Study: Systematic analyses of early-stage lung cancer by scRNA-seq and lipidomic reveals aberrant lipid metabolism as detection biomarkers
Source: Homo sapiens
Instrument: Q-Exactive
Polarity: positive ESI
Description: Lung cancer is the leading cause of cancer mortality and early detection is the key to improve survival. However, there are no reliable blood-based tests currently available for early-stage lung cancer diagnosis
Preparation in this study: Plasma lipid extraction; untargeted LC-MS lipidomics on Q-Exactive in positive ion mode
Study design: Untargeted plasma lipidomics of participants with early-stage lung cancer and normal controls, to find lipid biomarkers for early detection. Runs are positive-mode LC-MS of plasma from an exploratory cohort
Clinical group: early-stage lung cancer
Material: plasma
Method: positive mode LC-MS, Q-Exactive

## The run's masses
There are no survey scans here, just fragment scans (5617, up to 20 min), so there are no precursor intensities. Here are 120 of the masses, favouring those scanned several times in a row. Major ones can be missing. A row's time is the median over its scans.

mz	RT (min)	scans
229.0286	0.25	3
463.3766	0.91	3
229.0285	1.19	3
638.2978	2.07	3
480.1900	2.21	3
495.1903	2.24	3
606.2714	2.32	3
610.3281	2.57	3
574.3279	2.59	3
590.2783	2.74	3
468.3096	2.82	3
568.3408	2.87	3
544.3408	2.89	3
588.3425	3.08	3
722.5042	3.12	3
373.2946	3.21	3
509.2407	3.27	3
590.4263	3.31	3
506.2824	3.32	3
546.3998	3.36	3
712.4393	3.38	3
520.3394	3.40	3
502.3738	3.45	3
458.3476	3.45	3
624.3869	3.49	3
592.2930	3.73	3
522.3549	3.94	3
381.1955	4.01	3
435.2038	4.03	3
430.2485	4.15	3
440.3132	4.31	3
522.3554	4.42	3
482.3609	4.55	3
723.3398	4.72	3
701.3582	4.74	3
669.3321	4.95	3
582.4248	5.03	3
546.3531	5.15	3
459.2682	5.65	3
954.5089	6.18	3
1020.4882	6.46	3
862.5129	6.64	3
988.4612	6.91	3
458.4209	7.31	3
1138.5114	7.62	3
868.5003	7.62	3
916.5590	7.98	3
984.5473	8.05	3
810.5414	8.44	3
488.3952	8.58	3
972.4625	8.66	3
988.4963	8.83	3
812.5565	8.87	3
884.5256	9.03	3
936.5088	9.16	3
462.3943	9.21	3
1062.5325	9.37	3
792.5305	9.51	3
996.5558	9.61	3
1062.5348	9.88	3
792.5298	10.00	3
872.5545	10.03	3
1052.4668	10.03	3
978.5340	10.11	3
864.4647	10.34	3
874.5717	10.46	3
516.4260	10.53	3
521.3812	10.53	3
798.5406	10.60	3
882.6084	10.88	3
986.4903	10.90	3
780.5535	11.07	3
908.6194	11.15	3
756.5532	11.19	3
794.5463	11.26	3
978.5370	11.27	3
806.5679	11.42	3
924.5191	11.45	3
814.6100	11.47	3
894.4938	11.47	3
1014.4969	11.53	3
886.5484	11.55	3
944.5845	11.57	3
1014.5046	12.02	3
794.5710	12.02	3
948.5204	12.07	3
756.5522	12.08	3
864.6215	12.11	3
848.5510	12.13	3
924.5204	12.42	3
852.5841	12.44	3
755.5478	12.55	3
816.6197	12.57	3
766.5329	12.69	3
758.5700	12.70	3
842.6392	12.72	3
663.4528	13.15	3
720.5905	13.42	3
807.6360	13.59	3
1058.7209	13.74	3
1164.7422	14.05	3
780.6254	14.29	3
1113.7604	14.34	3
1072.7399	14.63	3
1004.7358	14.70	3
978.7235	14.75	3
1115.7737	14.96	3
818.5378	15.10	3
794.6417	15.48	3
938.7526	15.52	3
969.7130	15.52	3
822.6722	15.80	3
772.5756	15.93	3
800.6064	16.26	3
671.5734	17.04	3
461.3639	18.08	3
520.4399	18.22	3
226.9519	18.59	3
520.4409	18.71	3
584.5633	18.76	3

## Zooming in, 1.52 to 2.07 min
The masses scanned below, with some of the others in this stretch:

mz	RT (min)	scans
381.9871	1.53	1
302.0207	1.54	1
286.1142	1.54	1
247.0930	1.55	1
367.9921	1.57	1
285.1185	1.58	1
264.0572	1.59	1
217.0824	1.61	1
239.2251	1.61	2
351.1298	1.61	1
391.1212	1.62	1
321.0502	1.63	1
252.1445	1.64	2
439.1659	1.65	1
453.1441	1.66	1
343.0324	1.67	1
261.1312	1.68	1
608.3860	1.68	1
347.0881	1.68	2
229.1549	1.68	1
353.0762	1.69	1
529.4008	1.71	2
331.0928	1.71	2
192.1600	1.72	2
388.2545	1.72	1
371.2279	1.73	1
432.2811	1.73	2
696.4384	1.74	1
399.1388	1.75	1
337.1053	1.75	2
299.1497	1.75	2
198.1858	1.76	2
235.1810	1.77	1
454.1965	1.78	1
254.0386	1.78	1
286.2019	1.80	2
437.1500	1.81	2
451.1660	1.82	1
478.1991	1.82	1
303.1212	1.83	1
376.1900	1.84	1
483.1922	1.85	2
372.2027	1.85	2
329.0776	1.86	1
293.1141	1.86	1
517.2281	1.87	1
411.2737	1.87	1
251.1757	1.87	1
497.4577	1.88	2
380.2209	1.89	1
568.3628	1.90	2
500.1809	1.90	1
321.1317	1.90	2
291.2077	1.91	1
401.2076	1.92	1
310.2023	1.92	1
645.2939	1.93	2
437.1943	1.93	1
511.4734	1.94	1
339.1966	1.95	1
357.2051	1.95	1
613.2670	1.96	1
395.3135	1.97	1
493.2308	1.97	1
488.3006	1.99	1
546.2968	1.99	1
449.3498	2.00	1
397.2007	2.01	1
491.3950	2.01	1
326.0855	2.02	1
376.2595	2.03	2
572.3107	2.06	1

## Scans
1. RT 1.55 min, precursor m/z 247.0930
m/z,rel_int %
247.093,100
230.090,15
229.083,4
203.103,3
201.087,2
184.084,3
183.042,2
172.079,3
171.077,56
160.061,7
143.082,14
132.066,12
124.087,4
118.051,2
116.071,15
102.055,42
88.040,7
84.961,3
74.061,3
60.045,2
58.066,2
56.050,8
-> Best ion formula, uncertain: C9H15N2O6+. (p = 0.53).
Assigned peaks:
56.050 = C3H6N+
58.066 = C3H8N+
74.061 = C3H8NO+
88.040 = C3H6NO2+
102.055 = C4H8NO2+
116.071 = C5H10NO2+
118.051 = C4H8NO3+
132.066 = C5H10NO3+
143.082 = C6H11N2O2+
160.061 = C6H10NO4+
171.077 = C7H11N2O3+
203.103 = C8H15N2O4+
229.083 = C9H13N2O5+
230.090 = C9H14N2O5+•
247.093 = C9H15N2O6+ (precursor)

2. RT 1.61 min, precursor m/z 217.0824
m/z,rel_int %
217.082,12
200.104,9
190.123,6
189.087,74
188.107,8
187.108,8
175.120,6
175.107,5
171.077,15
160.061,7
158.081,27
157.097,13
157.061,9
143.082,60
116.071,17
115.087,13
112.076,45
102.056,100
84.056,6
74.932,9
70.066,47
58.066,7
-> Likely formula C8H12N2O5 ([M+H]+, ion C8H13N2O5+). (p = 0.79). Class: Carboxylic acids and derivatives.
Assigned peaks:
58.066 = C3H8N+
70.066 = C4H8N+
102.056 = C4H8NO2+
112.076 = C6H10NO+
115.087 = C5H11N2O+
116.071 = C5H10NO2+
143.082 = C6H11N2O2+
157.061 = C6H9N2O3+
158.081 = C7H12NO3+
160.061 = C6H10NO4+
171.077 = C7H11N2O3+
189.087 = C7H13N2O4+
217.082 = C8H13N2O5+ (precursor)
Possible structures (probability):
Ethylenediaminetriacetic acid, O=C(O)CNCCN(CC(=O)O)CC(=O)O as [M+H-H2O]+ (6%)
2-[4-(carboxymethyl)-3-oxopiperazin-1-yl]acetic acid, O=C(O)CN1CCN(CC(=O)O)C(=O)C1 as [M+H]+ (4%)
other (90%)

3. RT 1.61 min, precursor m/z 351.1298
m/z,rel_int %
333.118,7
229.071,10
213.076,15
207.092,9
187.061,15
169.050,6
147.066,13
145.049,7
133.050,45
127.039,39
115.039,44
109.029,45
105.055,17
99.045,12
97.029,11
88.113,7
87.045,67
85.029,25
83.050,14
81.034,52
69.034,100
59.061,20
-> The ion is C14H23O10+. (p = 0.95).
Assigned peaks:
69.034 = C4H5O+
81.034 = C5H5O+
83.050 = C5H7O+
85.029 = C4H5O2+
87.045 = C4H7O2+
97.029 = C5H5O2+
99.045 = C5H7O2+
105.055 = C4H9O3+
109.029 = C6H5O2+
115.039 = C5H7O3+
127.039 = C6H7O3+
133.050 = C5H9O4+
145.049 = C6H9O4+
147.066 = C6H11O4+
169.050 = C8H9O4+
187.061 = C8H11O5+
213.076 = C10H13O5+
229.071 = C10H13O6+
333.118 = C14H21O9+

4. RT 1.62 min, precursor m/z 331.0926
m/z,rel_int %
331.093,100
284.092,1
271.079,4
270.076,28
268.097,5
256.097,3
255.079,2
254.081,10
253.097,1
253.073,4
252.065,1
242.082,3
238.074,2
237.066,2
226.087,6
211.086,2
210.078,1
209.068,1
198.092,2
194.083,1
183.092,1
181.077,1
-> Likely COC(=O)c1c(C)nc(C)c(C(=O)O)c1-c1ccccc1[N+](=O)[O-] (C16H14N2O6, [M+H]+). (p = 0.73).
Assigned peaks:
194.083 = C10H12NO3+
198.092 = C13H12NO+
211.086 = C13H11N2O+
226.087 = C14H12NO2+
237.066 = C14H9N2O2+
238.074 = C11H12NO5+
242.082 = C14H12NO3+
253.073 = C12H13O6+
254.081 = C15H12NO3+
255.079 = C14H11N2O3+
256.097 = C15H14NO3+
270.076 = C15H12NO4+
331.093 = C16H15N2O6+ (precursor)
Possible structures for C16H14N2O6 [M+H]+ (probability):
COC(=O)c1c(C)nc(C)c(C(=O)O)c1-c1ccccc1[N+](=O)[O-] (73%)
other (27%)

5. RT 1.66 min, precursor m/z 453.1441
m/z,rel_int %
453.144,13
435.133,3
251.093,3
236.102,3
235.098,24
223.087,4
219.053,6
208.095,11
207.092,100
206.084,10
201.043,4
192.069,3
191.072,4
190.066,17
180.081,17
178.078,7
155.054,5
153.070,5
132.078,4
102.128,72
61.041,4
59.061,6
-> Likely formula C22H21ClN6O3 ([M+H]+, ion C22H22ClN6O3+). (p = 0.88).
Assigned peaks:
59.061 = C2H7N2+
132.078 = C4H10N3O2+
153.070 = C12H9+
180.081 = C13H10N+
190.066 = C14H8N+
207.092 = C14H11N2+
453.144 = C22H22ClN6O3+ (precursor)
Possible structures for C22H21ClN6O3 [M+H]+ (probability):
CC(O)CCc1nc(Cl)c(C(=O)O)n1Cc1ccc(-c2ccccc2-c2nn[nH]n2)cc1 (in silico) (9%)
CCCC(O)c1nc(Cl)c(C(=O)O)n1Cc1ccc(-c2ccccc2-c2nn[nH]n2)cc1 (in silico) (3%)
other (88%)

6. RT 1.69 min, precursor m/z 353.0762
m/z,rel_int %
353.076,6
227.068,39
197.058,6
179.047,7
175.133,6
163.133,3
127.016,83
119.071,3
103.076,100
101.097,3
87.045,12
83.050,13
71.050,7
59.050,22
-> Elutes with scan 4, and together they fit one molecule, C16H14N2O6, as [M+H]+ there and [M+Na]+ here. From this scan alone: Likely formula C9H22O10P2 ([M+H]+, ion C9H23O10P2+). (p = 0.91).
Assigned peaks:
59.050 = C3H7O+
71.050 = C4H7O+
83.050 = C5H7O+
87.045 = C4H7O2+
103.076 = C5H11O2+
127.016 = C2H8O4P+
175.133 = C9H19O3+
179.047 = C6H12O4P+
197.058 = C6H14O5P+
227.068 = C7H16O6P+
353.076 = C9H23O10P2+ (precursor)
Possible structures for C9H22O10P2 [M+H]+ (probability):
COP(=O)(OC)OCC(CO)(CO)COP(=O)(OC)OC (in silico) (21%)
other (79%)

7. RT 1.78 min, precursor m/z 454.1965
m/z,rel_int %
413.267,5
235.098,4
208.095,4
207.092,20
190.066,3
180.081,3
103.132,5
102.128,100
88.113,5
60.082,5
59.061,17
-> Tentative formulas, best first: C24H28N3O6+, score 0.34. Low-mass fragments fit 102.128 C6H16N+, 88.113 C5H14N+, 59.061 C2H7N2+.

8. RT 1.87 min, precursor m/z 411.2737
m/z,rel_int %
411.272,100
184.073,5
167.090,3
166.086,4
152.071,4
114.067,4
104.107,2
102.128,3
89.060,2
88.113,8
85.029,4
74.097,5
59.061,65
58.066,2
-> Best ion formula, uncertain: C22H36N4NaO2+. Another ion of the same compound would help confirm this. (p = 0.62).
Assigned peaks:
59.061 = C2H7N2+
74.097 = C4H12N+
85.029 = C4H5O2+
88.113 = C5H14N+
102.128 = C6H16N+
114.067 = C4H8N3O+
152.071 = C8H10NO2+
411.272 = C22H36N4NaO2+ (precursor)

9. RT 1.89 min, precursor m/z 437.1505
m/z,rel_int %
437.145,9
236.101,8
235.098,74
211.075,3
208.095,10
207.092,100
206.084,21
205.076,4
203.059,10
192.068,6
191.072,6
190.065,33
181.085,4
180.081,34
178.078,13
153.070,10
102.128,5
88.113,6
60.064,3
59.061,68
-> Formula C22H21ClN6O2, ion [M+H]+. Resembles Losartan carboxylic acid (CCCCc1nc(Cl)c(C(=O)O)n1Cc1ccc(-c2ccccc2-c2nn[nH]n2)cc1) but not peak for peak; possibly an isomer. (Benzenoids / Benzene and substituted derivatives).
Assigned peaks:
153.070 = C12H9+
178.078 = C14H10+•
180.081 = C13H10N+
190.065 = C14H8N+
206.084 = C14H10N2+•
207.092 = C14H11N2+

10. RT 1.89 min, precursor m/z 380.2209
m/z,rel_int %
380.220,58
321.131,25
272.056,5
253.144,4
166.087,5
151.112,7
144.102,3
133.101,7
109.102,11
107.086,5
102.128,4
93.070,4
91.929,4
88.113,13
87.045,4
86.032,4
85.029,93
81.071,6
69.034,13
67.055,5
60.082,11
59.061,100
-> Tentative formulas, best first: C16H34N3O5S+, score 0.12. Low-mass fragments fit 133.101 C10H13+, 109.102 C8H13+, 107.086 C8H11+, 88.113 C5H14N+, 85.029 C4H5O2+, 81.071 C6H9+, 69.034 C4H5O+, 67.055 C5H7+, 60.082 C3H10N+, 59.061 C2H7N2+. Possible markers: 85.029 (the acylcarnitine marker).

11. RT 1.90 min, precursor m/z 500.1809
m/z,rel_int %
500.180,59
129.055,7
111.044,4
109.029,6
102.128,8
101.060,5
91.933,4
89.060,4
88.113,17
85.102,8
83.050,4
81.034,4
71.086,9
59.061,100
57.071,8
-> Low-mass fragments fit 102.128 C6H16N+, 88.113 C5H14N+, 85.102 C6H13+, 71.086 C5H11+, 59.061 C2H7N2+, 57.071 C4H9+.

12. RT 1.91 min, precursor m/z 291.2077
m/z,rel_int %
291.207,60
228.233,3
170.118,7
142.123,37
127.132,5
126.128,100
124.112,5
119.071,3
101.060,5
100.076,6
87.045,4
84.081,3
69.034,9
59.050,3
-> Likely formula C17H26N2O2 ([M+H]+, ion C17H27N2O2+). (p = 0.93).
Assigned peaks:
69.034 = C4H5O+
100.076 = C5H10NO+
101.060 = C5H9O2+
124.112 = C8H14N+
126.128 = C8H16N+
142.123 = C8H16NO+
170.118 = C9H16NO2+
291.207 = C17H27N2O2+ (precursor)

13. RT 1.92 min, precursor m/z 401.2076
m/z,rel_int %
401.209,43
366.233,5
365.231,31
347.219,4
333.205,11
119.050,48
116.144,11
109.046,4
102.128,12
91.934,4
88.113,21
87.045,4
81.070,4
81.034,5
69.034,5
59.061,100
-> Precursor loses HCl to 365.231. Low-mass fragments fit 116.144 C7H18N+, 102.128 C6H16N+, 88.113 C5H14N+, 59.061 C2H7N2+.

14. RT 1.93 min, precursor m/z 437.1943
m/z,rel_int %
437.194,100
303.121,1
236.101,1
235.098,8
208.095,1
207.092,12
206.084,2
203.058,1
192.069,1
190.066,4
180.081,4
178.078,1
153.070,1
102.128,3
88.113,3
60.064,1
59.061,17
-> Low-mass fragments fit 102.128 C6H16N+, 88.113 C5H14N+, 59.061 C2H7N2+.

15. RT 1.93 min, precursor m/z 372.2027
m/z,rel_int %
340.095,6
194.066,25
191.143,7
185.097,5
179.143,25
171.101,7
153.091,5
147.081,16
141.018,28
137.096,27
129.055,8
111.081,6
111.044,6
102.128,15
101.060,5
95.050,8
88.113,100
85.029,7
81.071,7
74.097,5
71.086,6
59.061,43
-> Best ion formula, uncertain: C18H30NO7+. (p = 0.68).
Assigned peaks:
71.086 = C5H11+
81.071 = C6H9+
85.029 = C4H5O2+
95.050 = C6H7O+
101.060 = C5H9O2+
111.044 = C6H7O2+
111.081 = C7H11O+
129.055 = C6H9O3+
137.096 = C9H13O+
141.018 = C6H5O4+
147.081 = C10H11O+
153.091 = C9H13O2+
171.101 = C9H15O3+
179.143 = C12H19O+
185.097 = C13H13O+
191.143 = C13H19O+
194.066 = C6H12NO6+

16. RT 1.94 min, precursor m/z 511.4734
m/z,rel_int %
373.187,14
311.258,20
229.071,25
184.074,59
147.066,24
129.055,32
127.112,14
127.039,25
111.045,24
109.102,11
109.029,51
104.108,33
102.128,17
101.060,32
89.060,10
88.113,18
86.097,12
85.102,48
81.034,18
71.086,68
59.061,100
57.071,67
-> Low-mass fragments fit 109.102 C8H13+, 104.108 C5H14NO+, 102.128 C6H16N+, 89.060 C4H9O2+, 88.113 C5H14N+, 86.097 C5H12N+, 85.102 C6H13+, 81.034 C5H5O+, 71.086 C5H11+, 59.061 C2H7N2+, 57.071 C4H9+. Possible markers: 104.108 (choline).

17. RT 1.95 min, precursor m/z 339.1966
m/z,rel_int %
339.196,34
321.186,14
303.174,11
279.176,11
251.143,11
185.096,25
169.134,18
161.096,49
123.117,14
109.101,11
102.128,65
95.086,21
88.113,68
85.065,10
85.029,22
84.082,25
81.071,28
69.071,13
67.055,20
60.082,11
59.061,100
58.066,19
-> Precursor loses H2O to 321.186, C2H4O2 to 279.176. Low-mass fragments fit 123.117 C9H15+, 109.101 C8H13+, 102.128 C6H16N+, 95.086 C7H11+, 88.113 C5H14N+, 85.029 C4H5O2+, 84.082 C5H10N+, 81.071 C6H9+, 69.071 C5H9+, 67.055 C5H7+, 60.082 C3H10N+, 59.061 C2H7N2+, 58.066 C3H8N+. Possible markers: 85.029 (the acylcarnitine marker), 84.082 (lysine or pipecolate immonium).

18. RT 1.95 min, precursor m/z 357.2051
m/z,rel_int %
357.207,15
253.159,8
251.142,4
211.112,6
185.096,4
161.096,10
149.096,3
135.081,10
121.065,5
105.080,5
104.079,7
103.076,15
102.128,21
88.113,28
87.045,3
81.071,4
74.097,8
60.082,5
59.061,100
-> Best ion formula, uncertain: C22H29O4+. This scan alone may not settle the call. Some main peaks are unassigned, so the spectrum may be mixed.

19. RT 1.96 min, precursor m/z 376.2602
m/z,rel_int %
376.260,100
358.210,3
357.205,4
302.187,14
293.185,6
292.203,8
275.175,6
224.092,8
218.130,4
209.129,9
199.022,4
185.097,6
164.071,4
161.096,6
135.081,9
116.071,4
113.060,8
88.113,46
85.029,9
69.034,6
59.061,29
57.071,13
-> [M+H]+ of C21H33N3O3; best candidate, uncertain: CC(C)(C)C(=O)Nc1cc(NC(=O)C(C)(C)C)cc(NC(=O)C(C)(C)C)c1. (p = 0.59). Class: Benzene and substituted derivatives.
Assigned peaks:
57.071 = C4H9+
59.061 = C2H7N2+
69.034 = C4H5O+
85.029 = C4H5O2+
88.113 = C5H14N+
113.060 = C6H9O2+
116.071 = C5H10NO2+
135.081 = C9H11O+
161.096 = C11H13O+
164.071 = C9H10NO2+
185.097 = C13H13O+
209.129 = C11H17N2O2+
218.130 = C12H16N3O+
275.175 = C16H23N2O2+
292.203 = C16H26N3O2+
302.187 = C17H24N3O2+
376.260 = C21H34N3O3+ (precursor)
Possible structures for C21H33N3O3 [M+H]+ (probability):
CC(C)(C)C(=O)Nc1cc(NC(=O)C(C)(C)C)cc(NC(=O)C(C)(C)C)c1 (59%)
CC(C)(C)C(=O)Nc1cccc(NC(=O)C(C)(C)C)c1NC(=O)C(C)(C)C (4%)
N-[3,5-bis(2-methylbutanoylamino)phenyl]-2-methylbutanamide, CCC(C)C(=O)Nc1cc(NC(=O)C(C)CC)cc(NC(=O)C(C)CC)c1 (4%)
CC(C)CC(=O)Nc1cc(NC(=O)C(C)(C)C)cc(NC(=O)C(C)(C)C)c1 (3%)
other (30%)

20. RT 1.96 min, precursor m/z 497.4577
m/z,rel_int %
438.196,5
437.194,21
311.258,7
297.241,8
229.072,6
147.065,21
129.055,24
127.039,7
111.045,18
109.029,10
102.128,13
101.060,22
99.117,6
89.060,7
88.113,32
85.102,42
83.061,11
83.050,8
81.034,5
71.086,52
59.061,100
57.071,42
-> The ion is C31H61O4+. (p = 0.94). Class: Fatty Acyls. This scan alone may not settle the call.
Assigned peaks:
57.071 = C4H9+
71.086 = C5H11+
81.034 = C5H5O+
83.050 = C5H7O+
85.102 = C6H13+
99.117 = C7H15+
101.060 = C5H9O2+
109.029 = C6H5O2+
111.045 = C6H7O2+
127.039 = C6H7O3+
129.055 = C6H9O3+
147.065 = C6H11O4+
311.258 = C19H35O3+

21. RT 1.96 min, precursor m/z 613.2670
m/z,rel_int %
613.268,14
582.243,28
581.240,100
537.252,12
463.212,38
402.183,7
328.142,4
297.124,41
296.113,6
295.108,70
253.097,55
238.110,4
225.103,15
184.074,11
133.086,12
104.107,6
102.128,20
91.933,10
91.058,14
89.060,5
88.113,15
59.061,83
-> Likely formula C34H36N4O7 ([M+H]+, ion C34H37N4O7+). (p = 0.77). Class: Tetrapyrroles and derivatives.
Assigned peaks:
59.061 = C2H7N2+
88.113 = C5H14N+
102.128 = C6H16N+
104.107 = C5H14NO+
225.103 = C14H13N2O+
253.097 = C15H13N2O2+
295.108 = C17H15N2O3+
297.124 = C17H17N2O3+
328.142 = C15H22NO7+
402.183 = C24H24N3O3+
537.252 = C32H33N4O4+
581.240 = C33H33N4O6+
613.268 = C34H37N4O7+ (precursor)

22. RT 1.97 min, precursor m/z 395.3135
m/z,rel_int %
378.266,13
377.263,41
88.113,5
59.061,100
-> Best ion formula, uncertain: C19H43N2O6+. Another ion of the same compound would help confirm this. (p = 0.60).
Assigned peaks:
59.061 = C2H7N2+
88.113 = C5H14N+

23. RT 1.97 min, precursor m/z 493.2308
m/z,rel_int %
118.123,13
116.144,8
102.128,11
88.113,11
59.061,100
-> Low-mass fragments fit 118.123 C6H16NO+, 116.144 C7H18N+, 102.128 C6H16N+, 88.113 C5H14N+, 59.061 C2H7N2+.

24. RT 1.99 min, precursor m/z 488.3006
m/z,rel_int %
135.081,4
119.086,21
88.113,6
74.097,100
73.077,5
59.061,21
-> [M+Na]+ of C26H43NO6; best candidate, uncertain: glycocholic acid, CC(CCC(=O)NCC(=O)O)C1CCC2C3C(O)CC4CC(O)CCC4(C)C3CC(O)C12C. Another ion of the same compound would help confirm this. (p = 0.52).
Assigned peaks:
74.097 = C4H12N+
88.113 = C5H14N+
119.086 = C9H11+

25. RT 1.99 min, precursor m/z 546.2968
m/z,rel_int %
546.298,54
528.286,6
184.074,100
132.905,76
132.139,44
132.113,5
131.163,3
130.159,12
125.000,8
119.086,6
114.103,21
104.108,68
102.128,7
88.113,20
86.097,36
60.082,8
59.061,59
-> Low-mass fragments fit 132.139 C7H18NO+, 130.159 C8H20N+, 119.086 C9H11+, 104.108 C5H14NO+, 102.128 C6H16N+, 88.113 C5H14N+, 86.097 C5H12N+, 60.082 C3H10N+, 59.061 C2H7N2+. Possible markers: 104.108 (choline).

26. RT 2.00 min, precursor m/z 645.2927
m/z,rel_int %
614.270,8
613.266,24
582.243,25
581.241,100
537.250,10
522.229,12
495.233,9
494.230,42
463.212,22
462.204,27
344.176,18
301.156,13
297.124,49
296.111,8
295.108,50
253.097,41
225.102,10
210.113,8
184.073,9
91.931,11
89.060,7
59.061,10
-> Likely formula C35H40N4O8 ([M+H]+, ion C35H41N4O8+). (p = 0.75).
Assigned peaks:
59.061 = C2H7N2+
210.113 = C11H16NO3+
225.102 = C14H13N2O+
253.097 = C15H13N2O2+
295.108 = C17H15N2O3+
297.124 = C17H17N2O3+
301.156 = C17H21N2O3+
344.176 = C22H22N3O+
462.204 = C26H28N3O5+
494.230 = C27H32N3O6+
581.241 = C33H33N4O6+
613.266 = C34H37N4O7+
Possible structures for C35H40N4O8 [M+H]+ (probability):
C=CC1=C(C)C(=C(OC)c2[nH]c(C(OC)c3[nH]c(C=C4NC(=O)C(C)=C4C=C)c(C)c3CCC(=O)O)c(CCC(=O)O)c2C)NC1=O (19%)
other (81%)

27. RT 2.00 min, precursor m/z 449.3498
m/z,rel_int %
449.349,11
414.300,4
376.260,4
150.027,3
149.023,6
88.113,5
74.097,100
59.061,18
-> Tentative formulas, best first: C25H45N4O3+, score 0.24. Low-mass fragments fit 88.113 C5H14N+, 74.097 C4H12N+, 59.061 C2H7N2+.

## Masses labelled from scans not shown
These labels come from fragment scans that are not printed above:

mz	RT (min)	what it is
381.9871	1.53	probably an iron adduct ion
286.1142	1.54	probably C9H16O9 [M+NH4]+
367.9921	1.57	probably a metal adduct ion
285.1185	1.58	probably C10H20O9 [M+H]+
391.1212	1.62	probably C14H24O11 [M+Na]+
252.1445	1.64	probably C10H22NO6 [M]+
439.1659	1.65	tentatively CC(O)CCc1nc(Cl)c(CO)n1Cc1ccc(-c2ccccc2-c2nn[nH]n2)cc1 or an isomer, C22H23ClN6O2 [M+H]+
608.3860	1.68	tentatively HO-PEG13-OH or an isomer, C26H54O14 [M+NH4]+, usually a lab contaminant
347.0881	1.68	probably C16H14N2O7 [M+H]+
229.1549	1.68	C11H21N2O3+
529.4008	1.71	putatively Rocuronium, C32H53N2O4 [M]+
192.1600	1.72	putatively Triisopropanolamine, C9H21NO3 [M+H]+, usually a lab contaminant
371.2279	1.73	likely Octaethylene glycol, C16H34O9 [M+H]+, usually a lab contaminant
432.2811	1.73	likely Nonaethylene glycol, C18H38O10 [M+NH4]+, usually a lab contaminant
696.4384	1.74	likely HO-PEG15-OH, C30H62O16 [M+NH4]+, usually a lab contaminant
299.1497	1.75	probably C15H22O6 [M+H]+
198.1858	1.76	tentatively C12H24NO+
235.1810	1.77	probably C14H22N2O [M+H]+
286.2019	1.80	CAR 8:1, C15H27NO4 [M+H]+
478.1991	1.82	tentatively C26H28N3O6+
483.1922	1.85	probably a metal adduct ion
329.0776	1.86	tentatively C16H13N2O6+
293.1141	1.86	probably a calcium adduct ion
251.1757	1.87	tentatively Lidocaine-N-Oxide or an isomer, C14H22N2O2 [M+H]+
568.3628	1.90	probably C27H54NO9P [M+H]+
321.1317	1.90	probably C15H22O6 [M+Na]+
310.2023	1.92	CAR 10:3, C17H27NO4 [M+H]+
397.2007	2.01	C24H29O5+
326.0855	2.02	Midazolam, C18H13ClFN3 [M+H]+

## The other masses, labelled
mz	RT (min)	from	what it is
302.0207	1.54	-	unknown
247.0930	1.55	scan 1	tentatively C9H15N2O6+
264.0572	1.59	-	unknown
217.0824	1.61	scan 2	probably C8H12N2O5 [M+H]+
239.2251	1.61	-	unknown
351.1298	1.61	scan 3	C14H23O10+
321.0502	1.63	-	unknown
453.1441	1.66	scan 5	probably C22H21ClN6O3 [M+H]+
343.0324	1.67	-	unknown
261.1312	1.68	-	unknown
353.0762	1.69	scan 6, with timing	probably C9H22O10P2 [M+H]+, though it may just be [M+Na]+ of the molecule that gives 331.0928 (C16H14N2O6)
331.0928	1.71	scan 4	likely COC(=O)c1c(C)nc(C)c(C(=O)O)c1-c1ccccc1[N+](=O)[O-], C16H14N2O6 [M+H]+
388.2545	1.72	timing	probably [M+NH4]+ of the molecule that gives 371.2279 (likely Octaethylene glycol), usually a lab contaminant
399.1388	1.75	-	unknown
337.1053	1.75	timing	probably [M+K]+ of the molecule that gives 299.1497 (C15H22O6)
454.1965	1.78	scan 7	unknown
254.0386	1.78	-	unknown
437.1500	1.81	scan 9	tentatively Losartan carboxylic acid or an isomer, C22H21ClN6O2 [M+H]+
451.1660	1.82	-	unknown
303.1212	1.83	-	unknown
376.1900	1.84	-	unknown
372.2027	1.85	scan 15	tentatively C18H30NO7+
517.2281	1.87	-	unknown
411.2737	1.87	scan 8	tentatively C22H36N4NaO2+
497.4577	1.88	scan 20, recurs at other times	probably C31H61O4+ (perhaps background, or a peak's tail)
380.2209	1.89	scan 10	unknown
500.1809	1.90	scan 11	unknown
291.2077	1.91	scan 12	probably C17H26N2O2 [M+H]+
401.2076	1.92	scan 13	unknown
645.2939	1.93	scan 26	probably C35H40N4O8 [M+H]+
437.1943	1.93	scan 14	unknown
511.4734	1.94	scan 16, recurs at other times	unknown (perhaps background, or a peak's tail)
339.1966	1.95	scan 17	unknown
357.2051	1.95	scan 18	tentatively C22H29O4+ (the spectrum may be mixed)
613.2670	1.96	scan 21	probably C34H36N4O7 [M+H]+
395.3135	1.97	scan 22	tentatively C19H43N2O6+
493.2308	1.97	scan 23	unknown
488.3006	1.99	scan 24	tentatively glycocholic acid, C26H43NO6 [M+Na]+
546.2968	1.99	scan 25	unknown
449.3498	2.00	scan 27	unknown
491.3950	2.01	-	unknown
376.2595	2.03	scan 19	tentatively CC(C)(C)C(=O)Nc1cc(NC(=O)C(C)(C)C)cc(NC(=O)C(C)(C)C)c1, C21H33N3O3 [M+H]+, usually a lab contaminant
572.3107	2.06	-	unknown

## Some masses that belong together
- At 1.73 min, 2 masses probably come from one molecule, likely Octaethylene glycol (C16H34O9), usually a lab contaminant: 371.2279 [M+H]+ and 388.2545 [M+NH4]+.
- At 1.75 min, 2 masses probably come from one molecule, C15H22O6: 299.1497 [M+H]+ and 337.1053 [M+K]+.